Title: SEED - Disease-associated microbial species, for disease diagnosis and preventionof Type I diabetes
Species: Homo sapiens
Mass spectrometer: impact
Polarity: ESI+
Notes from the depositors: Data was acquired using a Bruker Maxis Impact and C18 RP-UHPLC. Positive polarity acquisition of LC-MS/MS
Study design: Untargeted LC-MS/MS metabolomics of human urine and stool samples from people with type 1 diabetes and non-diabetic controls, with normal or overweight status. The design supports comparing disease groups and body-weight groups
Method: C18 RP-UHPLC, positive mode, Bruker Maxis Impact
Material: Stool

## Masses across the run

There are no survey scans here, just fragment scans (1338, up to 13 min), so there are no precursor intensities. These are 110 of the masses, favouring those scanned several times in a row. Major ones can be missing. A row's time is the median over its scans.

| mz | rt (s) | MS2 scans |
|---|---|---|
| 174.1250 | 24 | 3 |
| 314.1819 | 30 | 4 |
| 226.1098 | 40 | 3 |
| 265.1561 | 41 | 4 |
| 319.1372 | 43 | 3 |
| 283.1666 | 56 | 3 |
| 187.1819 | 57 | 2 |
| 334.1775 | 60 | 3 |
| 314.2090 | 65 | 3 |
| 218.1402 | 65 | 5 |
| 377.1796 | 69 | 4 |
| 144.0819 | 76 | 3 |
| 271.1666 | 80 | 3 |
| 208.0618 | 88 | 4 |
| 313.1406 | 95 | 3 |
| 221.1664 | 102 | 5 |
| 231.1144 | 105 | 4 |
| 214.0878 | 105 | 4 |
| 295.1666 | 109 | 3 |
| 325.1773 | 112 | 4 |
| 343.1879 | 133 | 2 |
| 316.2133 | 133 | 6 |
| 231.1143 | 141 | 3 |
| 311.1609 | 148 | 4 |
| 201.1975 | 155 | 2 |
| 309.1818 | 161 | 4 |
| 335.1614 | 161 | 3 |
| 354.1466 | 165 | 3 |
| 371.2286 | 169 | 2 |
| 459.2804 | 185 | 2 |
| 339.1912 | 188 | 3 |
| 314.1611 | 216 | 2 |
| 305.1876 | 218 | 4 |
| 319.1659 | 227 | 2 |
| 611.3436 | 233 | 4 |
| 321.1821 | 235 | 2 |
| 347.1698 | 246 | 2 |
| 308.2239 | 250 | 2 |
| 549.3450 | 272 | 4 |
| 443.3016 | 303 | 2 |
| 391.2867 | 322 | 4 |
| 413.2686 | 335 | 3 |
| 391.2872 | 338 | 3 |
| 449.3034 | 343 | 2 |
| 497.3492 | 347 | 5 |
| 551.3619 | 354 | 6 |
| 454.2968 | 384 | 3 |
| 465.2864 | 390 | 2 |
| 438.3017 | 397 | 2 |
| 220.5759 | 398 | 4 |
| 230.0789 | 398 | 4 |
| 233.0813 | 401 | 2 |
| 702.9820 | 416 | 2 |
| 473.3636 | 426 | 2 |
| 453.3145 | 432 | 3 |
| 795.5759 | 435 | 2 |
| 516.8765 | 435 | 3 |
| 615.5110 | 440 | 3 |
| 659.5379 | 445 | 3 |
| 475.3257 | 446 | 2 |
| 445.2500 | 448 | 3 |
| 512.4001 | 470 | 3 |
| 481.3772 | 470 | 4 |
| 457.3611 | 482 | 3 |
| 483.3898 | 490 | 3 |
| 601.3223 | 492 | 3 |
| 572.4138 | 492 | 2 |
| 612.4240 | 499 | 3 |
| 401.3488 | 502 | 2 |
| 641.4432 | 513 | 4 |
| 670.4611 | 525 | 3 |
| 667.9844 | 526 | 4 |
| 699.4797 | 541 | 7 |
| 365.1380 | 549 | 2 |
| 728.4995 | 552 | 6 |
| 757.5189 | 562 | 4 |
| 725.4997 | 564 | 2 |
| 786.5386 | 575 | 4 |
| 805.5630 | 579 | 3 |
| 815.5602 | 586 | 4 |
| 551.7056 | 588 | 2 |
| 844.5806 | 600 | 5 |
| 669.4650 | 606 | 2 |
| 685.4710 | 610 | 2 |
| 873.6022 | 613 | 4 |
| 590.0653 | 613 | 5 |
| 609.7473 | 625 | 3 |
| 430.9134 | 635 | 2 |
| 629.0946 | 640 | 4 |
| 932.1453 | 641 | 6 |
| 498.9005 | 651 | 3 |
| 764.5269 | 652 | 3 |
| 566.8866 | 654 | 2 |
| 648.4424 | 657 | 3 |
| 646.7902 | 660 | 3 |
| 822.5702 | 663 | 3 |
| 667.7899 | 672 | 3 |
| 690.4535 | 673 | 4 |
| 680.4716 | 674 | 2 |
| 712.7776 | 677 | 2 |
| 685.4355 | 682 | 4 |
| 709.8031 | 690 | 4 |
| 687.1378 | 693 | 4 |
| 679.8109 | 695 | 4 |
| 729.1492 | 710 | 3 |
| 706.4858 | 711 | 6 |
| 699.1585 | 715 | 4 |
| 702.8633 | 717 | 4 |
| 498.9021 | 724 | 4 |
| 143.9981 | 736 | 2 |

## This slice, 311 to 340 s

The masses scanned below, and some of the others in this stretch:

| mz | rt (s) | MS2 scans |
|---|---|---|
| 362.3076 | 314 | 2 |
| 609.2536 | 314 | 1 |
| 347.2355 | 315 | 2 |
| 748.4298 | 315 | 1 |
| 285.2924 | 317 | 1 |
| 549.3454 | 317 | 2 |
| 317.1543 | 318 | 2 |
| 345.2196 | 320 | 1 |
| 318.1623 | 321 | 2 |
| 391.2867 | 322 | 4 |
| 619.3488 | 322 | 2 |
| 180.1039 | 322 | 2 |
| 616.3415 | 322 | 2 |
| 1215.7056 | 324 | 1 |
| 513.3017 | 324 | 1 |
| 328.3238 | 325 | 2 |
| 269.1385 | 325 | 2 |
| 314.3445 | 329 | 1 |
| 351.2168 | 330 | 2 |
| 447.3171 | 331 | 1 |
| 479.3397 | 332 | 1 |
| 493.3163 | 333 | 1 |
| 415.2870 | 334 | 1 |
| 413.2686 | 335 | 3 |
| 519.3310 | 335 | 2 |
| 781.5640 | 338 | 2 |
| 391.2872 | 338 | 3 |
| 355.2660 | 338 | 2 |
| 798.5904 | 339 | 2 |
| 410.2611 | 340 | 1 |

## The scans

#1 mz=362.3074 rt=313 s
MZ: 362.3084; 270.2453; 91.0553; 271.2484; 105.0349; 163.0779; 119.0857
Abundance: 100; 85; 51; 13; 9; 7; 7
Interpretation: [M]+ of C23H40NO2; a weak lead is C[N+](C)(CCCCCCCCCCCCCC(=O)O)Cc1ccccc1 or something close to it. (p = 0.57).
Assigned peaks: 91.0553: C7H7+; 105.0349: C7H5O+; 119.0857: C9H11+; 163.0779: C10H11O2+; 270.2453: C16H32NO2+ (loss of C7H8); 362.3084: precursor

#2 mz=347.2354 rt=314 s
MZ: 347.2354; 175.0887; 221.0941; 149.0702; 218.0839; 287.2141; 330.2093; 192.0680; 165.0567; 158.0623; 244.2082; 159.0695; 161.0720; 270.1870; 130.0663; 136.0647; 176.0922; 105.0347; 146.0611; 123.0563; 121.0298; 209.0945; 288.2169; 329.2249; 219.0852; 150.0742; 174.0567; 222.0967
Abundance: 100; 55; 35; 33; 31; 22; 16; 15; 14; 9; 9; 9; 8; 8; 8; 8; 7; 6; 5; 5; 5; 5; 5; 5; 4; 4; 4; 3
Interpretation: Likely formula C20H30N2O3 ([M+H]+, ion C20H31N2O3+). (p = 0.89).
Assigned peaks: 105.0347: C7H5O+; 121.0298: C7H5O2+; 123.0563: C6H7N2O+; 130.0663: C9H8N+; 136.0647: C7H8N2O+•; 146.0611: C9H8NO+; 158.0623: C10H8NO+; 159.0695: C10H9NO+•; 161.0720: C9H9N2O+; 165.0567: C9H9O3+; 174.0567: C10H8NO2+; 175.0887: C10H11N2O+; 192.0680: C10H10NO3+; 209.0945: C10H13N2O3+; 218.0839: C12H12NO3+; 221.0941: C11H13N2O3+; 244.2082: C17H26N+; 270.1870: C18H24NO+ (loss of C2H7NO2); 287.2141: C18H27N2O+ (loss of C2H4O2); 329.2249: C20H29N2O2+ (loss of H2O); 330.2093: C20H28NO3+ (loss of NH3); 347.2354: precursor

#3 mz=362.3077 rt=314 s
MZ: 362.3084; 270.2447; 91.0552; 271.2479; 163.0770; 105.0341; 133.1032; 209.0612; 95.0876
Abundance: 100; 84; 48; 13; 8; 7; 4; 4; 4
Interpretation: [M]+ of C23H40NO2; a weak lead is C[N+](C)(CCCCCCCCCCCCCC(=O)O)Cc1ccccc1 or something close to it. A better scan would help confirm this. (p = 0.54).
Assigned peaks: 91.0552: C7H7+; 105.0341: C7H5O+; 133.1032: C10H13+; 163.0770: C10H11O2+; 270.2447: C16H32NO2+ (loss of C7H8); 362.3084: precursor

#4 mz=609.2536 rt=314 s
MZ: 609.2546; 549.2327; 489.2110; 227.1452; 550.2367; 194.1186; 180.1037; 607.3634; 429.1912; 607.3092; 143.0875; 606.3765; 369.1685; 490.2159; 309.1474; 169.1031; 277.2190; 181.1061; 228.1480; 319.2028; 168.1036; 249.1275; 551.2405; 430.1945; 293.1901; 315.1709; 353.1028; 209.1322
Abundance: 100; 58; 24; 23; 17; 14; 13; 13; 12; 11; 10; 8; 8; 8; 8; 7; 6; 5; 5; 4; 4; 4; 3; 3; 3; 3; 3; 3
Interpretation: Likely formula C28H42O13 ([M+Na]+, ion C28H42NaO13+). A better scan would help confirm this. (p = 0.90).
Assigned peaks: 143.0875: C11H11+; 169.1031: C13H13+; 227.1452: C16H19O+; 249.1275: C16H18NaO+; 277.2190: C18H29O2+; 309.1474: C18H22NaO3+; 369.1685: C20H26NaO5+; 429.1912: C22H30NaO7+; 489.2110: C24H34NaO9+; 549.2327: C26H38NaO11+ (loss of C2H4O2); 609.2546: precursor

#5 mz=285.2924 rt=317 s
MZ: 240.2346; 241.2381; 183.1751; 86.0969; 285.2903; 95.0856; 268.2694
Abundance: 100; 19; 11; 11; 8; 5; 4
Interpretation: Likely N-[3-(Dimethylamino)propyl]dodecanamide, CCCCCCCCCCCC(=O)NCCCN(C)C or a close isomer (C17H36N2O, [M+H]+). (p = 0.86). Class: Fatty Acyls.
Assigned peaks: 86.0969: C5H12N+; 95.0856: C7H11+; 183.1751: C12H23O+; 240.2346: C15H30NO+ (loss of C2H7N); 285.2903: precursor

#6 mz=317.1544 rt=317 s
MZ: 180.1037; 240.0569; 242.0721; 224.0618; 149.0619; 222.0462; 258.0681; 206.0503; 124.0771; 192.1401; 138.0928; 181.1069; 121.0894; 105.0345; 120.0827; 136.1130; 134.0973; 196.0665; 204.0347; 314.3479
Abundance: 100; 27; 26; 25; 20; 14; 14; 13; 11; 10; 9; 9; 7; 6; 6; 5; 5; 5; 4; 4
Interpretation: Tentative composition C17H21N2O4+. A better scan would help confirm this. (p = 0.57).
Assigned peaks: 105.0345: C7H5O+; 120.0827: C8H10N+; 124.0771: C7H10NO+; 134.0973: C9H12N+; 136.1130: C9H14N+; 138.0928: C8H12NO+; 149.0619: C9H9O2+; 180.1037: C10H14NO2+; 192.1401: C12H18NO+; 242.0721: C13H10N2O3+•

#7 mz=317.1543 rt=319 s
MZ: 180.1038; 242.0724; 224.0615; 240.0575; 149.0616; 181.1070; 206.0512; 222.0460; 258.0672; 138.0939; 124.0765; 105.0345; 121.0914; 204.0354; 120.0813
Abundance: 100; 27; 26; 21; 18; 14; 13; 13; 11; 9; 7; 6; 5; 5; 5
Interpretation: Tentative composition C17H21N2O4+. A better scan would help confirm this. (p = 0.65).
Assigned peaks: 105.0345: C7H5O+; 120.0813: C8H10N+; 124.0765: C7H10NO+; 149.0616: C9H9O2+; 180.1038: C10H14NO2+; 242.0724: C13H10N2O3+•

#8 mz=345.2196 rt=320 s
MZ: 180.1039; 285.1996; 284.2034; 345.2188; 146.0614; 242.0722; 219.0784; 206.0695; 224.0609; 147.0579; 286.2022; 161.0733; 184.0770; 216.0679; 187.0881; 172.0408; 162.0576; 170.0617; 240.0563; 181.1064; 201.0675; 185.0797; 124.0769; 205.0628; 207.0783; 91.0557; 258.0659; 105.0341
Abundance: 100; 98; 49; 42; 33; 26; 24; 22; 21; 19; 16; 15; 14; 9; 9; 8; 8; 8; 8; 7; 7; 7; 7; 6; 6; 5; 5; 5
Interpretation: Likely formula C20H28N2O3 ([M+H]+, ion C20H29N2O3+). A better scan would help confirm this. (p = 0.80).
Assigned peaks: 91.0557: C7H7+; 105.0341: C7H5O+; 124.0769: C7H10NO+; 146.0614: C9H8NO+; 161.0733: C9H9N2O+; 170.0617: C11H8NO+; 172.0408: C10H6NO2+; 180.1039: C10H14NO2+; 184.0770: C12H10NO+; 187.0881: C11H11N2O+; 201.0675: C11H9N2O2+; 205.0628: C10H9N2O3+; 206.0695: C10H10N2O3+•; 207.0783: C10H11N2O3+; 216.0679: C12H10NO3+; 219.0784: C11H11N2O3+; 284.2034: C19H26NO+ (loss of CH3NO2); 285.1996: C18H25N2O+ (loss of C2H4O2); 345.2188: precursor

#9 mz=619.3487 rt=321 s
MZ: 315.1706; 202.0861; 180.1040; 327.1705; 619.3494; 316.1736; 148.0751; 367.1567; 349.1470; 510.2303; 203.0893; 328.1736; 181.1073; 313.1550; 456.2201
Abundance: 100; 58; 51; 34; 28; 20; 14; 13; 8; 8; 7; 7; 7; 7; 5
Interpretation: [M+Na]+ of C33H48N4O6, probably Stercobilinogen, CCC1C(=O)NC(Cc2[nH]c(Cc3[nH]c(CC4NC(=O)C(C)C4CC)c(C)c3CCC(=O)O)c(CCC(=O)O)c2C)C1C. (p = 0.72). Class: Tetrapyrroles and derivatives.
Possible structures for C33H48N4O6 [M+Na]+ (probability): Stercobilinogen, CCC1C(=O)NC(Cc2[nH]c(Cc3[nH]c(CC4NC(=O)C(C)C4CC)c(C)c3CCC(=O)O)c(CCC(=O)O)c2C)C1C (0.72); other (0.28)
Assigned peaks: 148.0751: C7H11NNaO+; 180.1040: C10H14NO2+; 202.0861: C10H13NNaO2+; 349.1470: C22H21O4+; 619.3494: precursor

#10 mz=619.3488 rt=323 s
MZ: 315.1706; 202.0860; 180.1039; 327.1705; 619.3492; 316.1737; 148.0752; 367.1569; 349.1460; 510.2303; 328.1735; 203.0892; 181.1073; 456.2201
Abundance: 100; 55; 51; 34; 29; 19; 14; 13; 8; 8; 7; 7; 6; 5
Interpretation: [M+Na]+ of C33H48N4O6, probably Stercobilinogen, CCC1C(=O)NC(Cc2[nH]c(Cc3[nH]c(CC4NC(=O)C(C)C4CC)c(C)c3CCC(=O)O)c(CCC(=O)O)c2C)C1C. (p = 0.72). Class: Tetrapyrroles and derivatives.
Possible structures for C33H48N4O6 [M+Na]+ (probability): Stercobilinogen, CCC1C(=O)NC(Cc2[nH]c(Cc3[nH]c(CC4NC(=O)C(C)C4CC)c(C)c3CCC(=O)O)c(CCC(=O)O)c2C)C1C (0.72); other (0.28)
Assigned peaks: 148.0752: C7H11NNaO+; 180.1039: C10H14NO2+; 202.0860: C10H13NNaO2+; 619.3492: precursor

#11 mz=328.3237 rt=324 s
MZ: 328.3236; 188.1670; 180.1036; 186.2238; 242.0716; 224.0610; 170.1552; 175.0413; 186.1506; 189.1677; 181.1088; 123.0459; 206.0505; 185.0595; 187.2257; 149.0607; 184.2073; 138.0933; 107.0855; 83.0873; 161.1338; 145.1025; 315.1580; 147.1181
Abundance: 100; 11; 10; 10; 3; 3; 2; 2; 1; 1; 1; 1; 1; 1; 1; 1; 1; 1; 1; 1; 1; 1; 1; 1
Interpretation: Tentative formulas, best first: C20H42NO2+ 0.65. Top candidate: [M+H]+ of C20H41NO2. If C20H42NO2+: assigned product ions: 188.1670 C10H22NO2+, 186.2238 C12H28N+, 186.1506 C10H20NO2+, 184.2073 C12H26N+, 170.1552 C10H20NO+, 161.1338 C12H17+, 147.1181 C11H15+, 107.0855 C8H11+, 83.0873 C6H11+. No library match.

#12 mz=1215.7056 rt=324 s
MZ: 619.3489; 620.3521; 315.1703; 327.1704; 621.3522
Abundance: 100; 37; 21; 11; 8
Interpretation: Comes out with scan 9, and together they fit one molecule, C33H48N4O6, as [M+Na]+ there and [2M+Na]+ here. So this ion is probably C66H96N8NaO12+.

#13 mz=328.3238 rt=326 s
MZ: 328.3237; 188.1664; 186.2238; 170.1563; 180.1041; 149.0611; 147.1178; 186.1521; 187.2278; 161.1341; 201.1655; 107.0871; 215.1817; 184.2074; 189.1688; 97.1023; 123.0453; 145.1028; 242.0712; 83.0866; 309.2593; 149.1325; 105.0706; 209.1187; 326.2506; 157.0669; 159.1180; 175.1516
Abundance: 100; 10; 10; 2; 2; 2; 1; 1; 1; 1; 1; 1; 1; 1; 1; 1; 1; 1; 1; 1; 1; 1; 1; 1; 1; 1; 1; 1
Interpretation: Likely formula C20H42NO2 ([M]+, ion C20H42NO2+). (p = 0.83).
Possible structures for C20H41NO2 [M]+ (probability): 8-[decyl(dimethyl)azaniumyl]octanoate, CCCCCCCCCC[N+](C)(C)CCCCCCCC(=O)[O-] (0.18); other (0.82)
Assigned peaks: 83.0866: C6H11+; 97.1023: C7H13+; 105.0706: C8H9+; 107.0871: C8H11+; 147.1178: C11H15+; 149.1325: C11H17+; 161.1341: C12H17+; 170.1563: C10H20NO+; 184.2074: C12H26N+; 186.2238: C12H28N+; 188.1664: C10H22NO2+; 328.3237: precursor

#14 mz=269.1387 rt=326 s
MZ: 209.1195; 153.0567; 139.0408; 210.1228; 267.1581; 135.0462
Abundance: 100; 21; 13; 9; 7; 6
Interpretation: Tentatively CCCCCc1oc(CCC(=O)O)c(C(=O)O)c1C (C14H20O5, [M+H]+). (p = 0.61).
Possible structures for C14H20O5 [M+H]+ (probability): CCCCCc1oc(CCC(=O)O)c(C(=O)O)c1C (0.61); other (0.39)
Assigned peaks: 135.0462: C8H7O2+; 139.0408: C7H7O3+; 153.0567: C8H9O3+; 209.1195: C12H17O3+ (loss of C2H4O2)

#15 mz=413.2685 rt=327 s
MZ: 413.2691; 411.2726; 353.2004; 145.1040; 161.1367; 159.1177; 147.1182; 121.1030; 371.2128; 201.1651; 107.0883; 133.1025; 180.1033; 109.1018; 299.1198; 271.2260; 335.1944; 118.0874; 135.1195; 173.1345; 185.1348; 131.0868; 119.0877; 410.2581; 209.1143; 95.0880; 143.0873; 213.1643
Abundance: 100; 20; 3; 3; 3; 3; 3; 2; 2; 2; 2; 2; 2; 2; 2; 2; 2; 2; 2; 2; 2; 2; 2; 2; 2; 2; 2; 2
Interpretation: Ion formula C24H38NaO4+; adduct and structure open. This ion alone may not settle the call.

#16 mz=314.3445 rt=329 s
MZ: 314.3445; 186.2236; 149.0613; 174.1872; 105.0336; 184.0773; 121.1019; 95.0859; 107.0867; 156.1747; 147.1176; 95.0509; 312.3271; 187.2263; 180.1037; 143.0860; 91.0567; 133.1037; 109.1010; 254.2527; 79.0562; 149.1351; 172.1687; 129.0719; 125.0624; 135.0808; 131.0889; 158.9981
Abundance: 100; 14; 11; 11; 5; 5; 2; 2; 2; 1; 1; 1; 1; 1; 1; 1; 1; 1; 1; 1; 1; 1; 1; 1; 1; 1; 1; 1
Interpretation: [M]+ of C20H44NO; a weak lead is decyl-(8-hydroxyoctyl)-dimethylazanium, CCCCCCCCCC[N+](C)(C)CCCCCCCCO or something close to it. (p = 0.57).
Assigned peaks: 95.0859: C7H11+; 109.1010: C8H13+; 156.1747: C10H22N+; 174.1872: C10H24NO+; 186.2236: C12H28N+; 314.3445: precursor

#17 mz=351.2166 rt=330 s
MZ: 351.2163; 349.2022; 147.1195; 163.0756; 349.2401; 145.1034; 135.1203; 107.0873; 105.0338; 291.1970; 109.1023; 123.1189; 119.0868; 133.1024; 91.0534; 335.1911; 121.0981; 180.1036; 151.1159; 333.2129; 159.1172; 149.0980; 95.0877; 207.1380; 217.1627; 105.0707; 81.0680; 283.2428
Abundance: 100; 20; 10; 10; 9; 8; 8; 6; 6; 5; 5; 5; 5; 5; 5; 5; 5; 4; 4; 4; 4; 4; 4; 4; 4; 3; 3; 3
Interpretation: Mass differences fit C2H4O2 to 291.1970. Low-mass fragments fit 149.0980 C10H13O+, 145.1034 C11H13+, 133.1024 C10H13+, 123.1189 C9H15+, 119.0868 C9H11+, 109.1023 C8H13+, 107.0873 C8H11+, 105.0707 C8H9+. Formula: undetermined. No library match.

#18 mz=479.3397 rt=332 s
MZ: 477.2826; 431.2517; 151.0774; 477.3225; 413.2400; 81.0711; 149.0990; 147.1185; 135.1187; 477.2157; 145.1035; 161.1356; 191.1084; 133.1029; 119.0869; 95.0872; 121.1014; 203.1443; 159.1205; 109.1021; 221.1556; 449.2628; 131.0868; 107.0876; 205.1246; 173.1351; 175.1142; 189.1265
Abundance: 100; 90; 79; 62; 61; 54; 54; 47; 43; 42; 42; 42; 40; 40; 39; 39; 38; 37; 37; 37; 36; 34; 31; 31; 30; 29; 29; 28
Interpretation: Tentative composition C28H47O6+. (p = 0.53).
Assigned peaks: 81.0711: C6H9+; 95.0872: C7H11+; 107.0876: C8H11+; 109.1021: C8H13+; 119.0869: C9H11+; 121.1014: C9H13+; 131.0868: C10H11+; 133.1029: C10H13+; 135.1187: C10H15+; 145.1035: C11H13+; 147.1185: C11H15+; 151.0774: C9H11O2+; 173.1351: C13H17+; 175.1142: C12H15O+; 191.1084: C12H15O2+; 203.1443: C14H19O+; 205.1246: C13H17O2+; 221.1556: C14H21O2+

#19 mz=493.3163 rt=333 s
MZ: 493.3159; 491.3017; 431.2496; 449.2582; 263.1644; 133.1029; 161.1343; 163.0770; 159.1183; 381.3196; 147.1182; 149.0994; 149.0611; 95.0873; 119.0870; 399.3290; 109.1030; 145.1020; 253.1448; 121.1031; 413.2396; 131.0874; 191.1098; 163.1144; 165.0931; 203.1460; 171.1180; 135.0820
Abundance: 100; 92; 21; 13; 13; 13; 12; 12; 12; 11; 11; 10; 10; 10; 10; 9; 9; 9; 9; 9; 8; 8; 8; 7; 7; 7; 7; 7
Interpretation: Low-mass fragments fit 171.1180 C13H15+, 161.1343 C12H17+, 159.1183 C12H15+, 147.1182 C11H15+, 145.1020 C11H13+, 133.1029 C10H13+, 131.0874 C10H11+, 121.1031 C9H13+, 119.0870 C9H11+, 109.1030 C8H13+, 95.0873 C7H11+. Tentative formulas, best first: C28H45O7+ 0.27. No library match.

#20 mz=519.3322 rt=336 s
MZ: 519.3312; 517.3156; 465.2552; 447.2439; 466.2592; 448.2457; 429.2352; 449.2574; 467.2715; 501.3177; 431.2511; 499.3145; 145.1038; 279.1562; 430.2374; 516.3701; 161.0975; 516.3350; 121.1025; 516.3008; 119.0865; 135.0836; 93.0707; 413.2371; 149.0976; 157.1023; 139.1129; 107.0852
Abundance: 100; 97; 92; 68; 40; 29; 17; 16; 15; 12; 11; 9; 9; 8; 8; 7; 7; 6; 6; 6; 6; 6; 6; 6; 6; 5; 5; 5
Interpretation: Tentative composition C28H48NaO7+.

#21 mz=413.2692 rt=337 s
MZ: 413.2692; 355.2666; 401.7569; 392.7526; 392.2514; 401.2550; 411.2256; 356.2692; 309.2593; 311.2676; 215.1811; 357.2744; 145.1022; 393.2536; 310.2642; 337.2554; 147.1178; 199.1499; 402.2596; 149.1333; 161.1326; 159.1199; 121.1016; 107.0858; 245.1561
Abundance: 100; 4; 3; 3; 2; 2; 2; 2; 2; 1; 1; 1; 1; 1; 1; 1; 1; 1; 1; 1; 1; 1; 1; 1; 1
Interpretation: Tentatively 12-Ketolithocholic acid, CC(CCC(=O)O)C1CCC2C3CCC4CC(O)CCC4(C)C3CC(=O)C12C (C24H38O4, [M+Na]+).

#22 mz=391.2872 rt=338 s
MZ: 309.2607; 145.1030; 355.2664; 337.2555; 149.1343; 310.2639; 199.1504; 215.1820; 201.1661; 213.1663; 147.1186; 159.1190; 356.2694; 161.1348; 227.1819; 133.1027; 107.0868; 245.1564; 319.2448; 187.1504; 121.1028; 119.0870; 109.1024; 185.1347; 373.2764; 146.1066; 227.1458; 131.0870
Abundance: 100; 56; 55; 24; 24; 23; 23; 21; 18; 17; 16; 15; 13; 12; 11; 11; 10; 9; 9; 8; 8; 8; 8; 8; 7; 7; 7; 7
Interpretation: Appears at about the same time as scan 21, and the two masses fit one molecule, C24H38O4, as [M+Na]+ there and [M+H]+ here. 12-Ketolithocholic acid, C24H38O4, [M+H]+, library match (level 2). SMILES CC(CCC(=O)O)C1CCC2C3CCC4CC(O)CCC4(C)C3CC(=O)C12C. Belongs to Lipids and lipid-like molecules > Steroids and steroid derivatives.
Assigned peaks: 107.0868: C8H11+; 109.1024: C8H13+; 119.0870: C9H11+; 121.1028: C9H13+; 131.0870: C10H11+; 133.1027: C10H13+; 145.1030: C11H13+; 147.1186: C11H15+; 149.1343: C11H17+; 159.1190: C12H15+; 161.1348: C12H17+; 185.1347: C14H17+; 187.1504: C14H19+; 199.1504: C15H19+; 201.1661: C15H21+; 213.1663: C16H21+; 215.1820: C16H23+; 227.1819: C17H23+; 245.1564: C16H21O2+; 309.2607: C23H33+; 319.2448: C24H31+; 337.2555: C24H33O+ (loss of 3 H2O); 355.2664: C24H35O2+ (loss of 2 H2O); 373.2764: C24H37O3+ (loss of H2O)

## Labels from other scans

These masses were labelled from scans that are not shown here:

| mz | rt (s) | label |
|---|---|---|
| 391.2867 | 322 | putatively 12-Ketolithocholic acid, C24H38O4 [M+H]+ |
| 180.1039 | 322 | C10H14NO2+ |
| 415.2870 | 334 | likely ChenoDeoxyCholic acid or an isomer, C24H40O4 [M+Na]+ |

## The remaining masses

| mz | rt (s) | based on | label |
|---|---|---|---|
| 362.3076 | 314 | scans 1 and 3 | tentatively C[N+](C)(CCCCCCCCCCCCCC(=O)O)Cc1ccccc1 or an isomer, C23H40NO2 [M]+ |
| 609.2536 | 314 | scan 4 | probably C28H42O13 [M+Na]+ |
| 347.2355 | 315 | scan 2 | probably C20H30N2O3 [M+H]+ |
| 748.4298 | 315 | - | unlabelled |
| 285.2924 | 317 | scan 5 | likely N-[3-(Dimethylamino)propyl]dodecanamide or an isomer, C17H36N2O [M+H]+, usually a lab contaminant |
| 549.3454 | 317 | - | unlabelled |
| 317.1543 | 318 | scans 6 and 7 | tentatively C17H21N2O4+ |
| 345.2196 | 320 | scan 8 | probably C20H28N2O3 [M+H]+ |
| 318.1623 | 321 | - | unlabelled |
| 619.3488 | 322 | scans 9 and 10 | likely Stercobilinogen, C33H48N4O6 [M+Na]+ |
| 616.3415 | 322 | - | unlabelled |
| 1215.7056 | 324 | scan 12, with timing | probably [2M+Na]+ of the molecule that gives 619.3488 (likely Stercobilinogen) |
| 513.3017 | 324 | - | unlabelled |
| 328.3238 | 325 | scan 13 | probably C20H42NO2 [M]+ |
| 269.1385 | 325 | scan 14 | tentatively CCCCCc1oc(CCC(=O)O)c(C(=O)O)c1C, C14H20O5 [M+H]+ |
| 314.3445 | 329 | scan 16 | tentatively decyl-(8-hydroxyoctyl)-dimethylazanium or an isomer, C20H44NO [M]+, usually a lab contaminant |
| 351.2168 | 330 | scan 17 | unlabelled |
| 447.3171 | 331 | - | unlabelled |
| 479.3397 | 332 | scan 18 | tentatively C28H47O6+ |
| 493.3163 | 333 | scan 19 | unlabelled |
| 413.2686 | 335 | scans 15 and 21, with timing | probably [M+Na]+ of the molecule that gives 391.2872 (putatively 12-Ketolithocholic acid) |
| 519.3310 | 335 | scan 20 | tentatively C28H48NaO7+ |
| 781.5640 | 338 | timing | probably [2M+H]+ of the molecule that gives 391.2872 (putatively 12-Ketolithocholic acid) |
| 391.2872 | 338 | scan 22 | putatively 12-Ketolithocholic acid, C24H38O4 [M+H]+ |
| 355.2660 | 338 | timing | probably [M+H-2H2O]+ of the molecule that gives 391.2872 (putatively 12-Ketolithocholic acid) |
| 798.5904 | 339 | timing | probably [2M+NH4]+ of the molecule that gives 391.2872 (putatively 12-Ketolithocholic acid) |
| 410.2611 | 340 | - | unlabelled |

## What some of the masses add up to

- At 322 s, 2 masses probably come from one molecule, likely Stercobilinogen (C33H48N4O6): 619.3488 [M+Na]+ and 1215.7056 [2M+Na]+.
- At 338 s, 5 masses probably come from one molecule, putatively 12-Ketolithocholic acid (C24H38O4): 391.2872 [M+H]+, 413.2686 [M+Na]+, 355.2660 [M+H-2H2O]+, 781.5640 [2M+H]+ and 798.5904 [2M+NH4]+.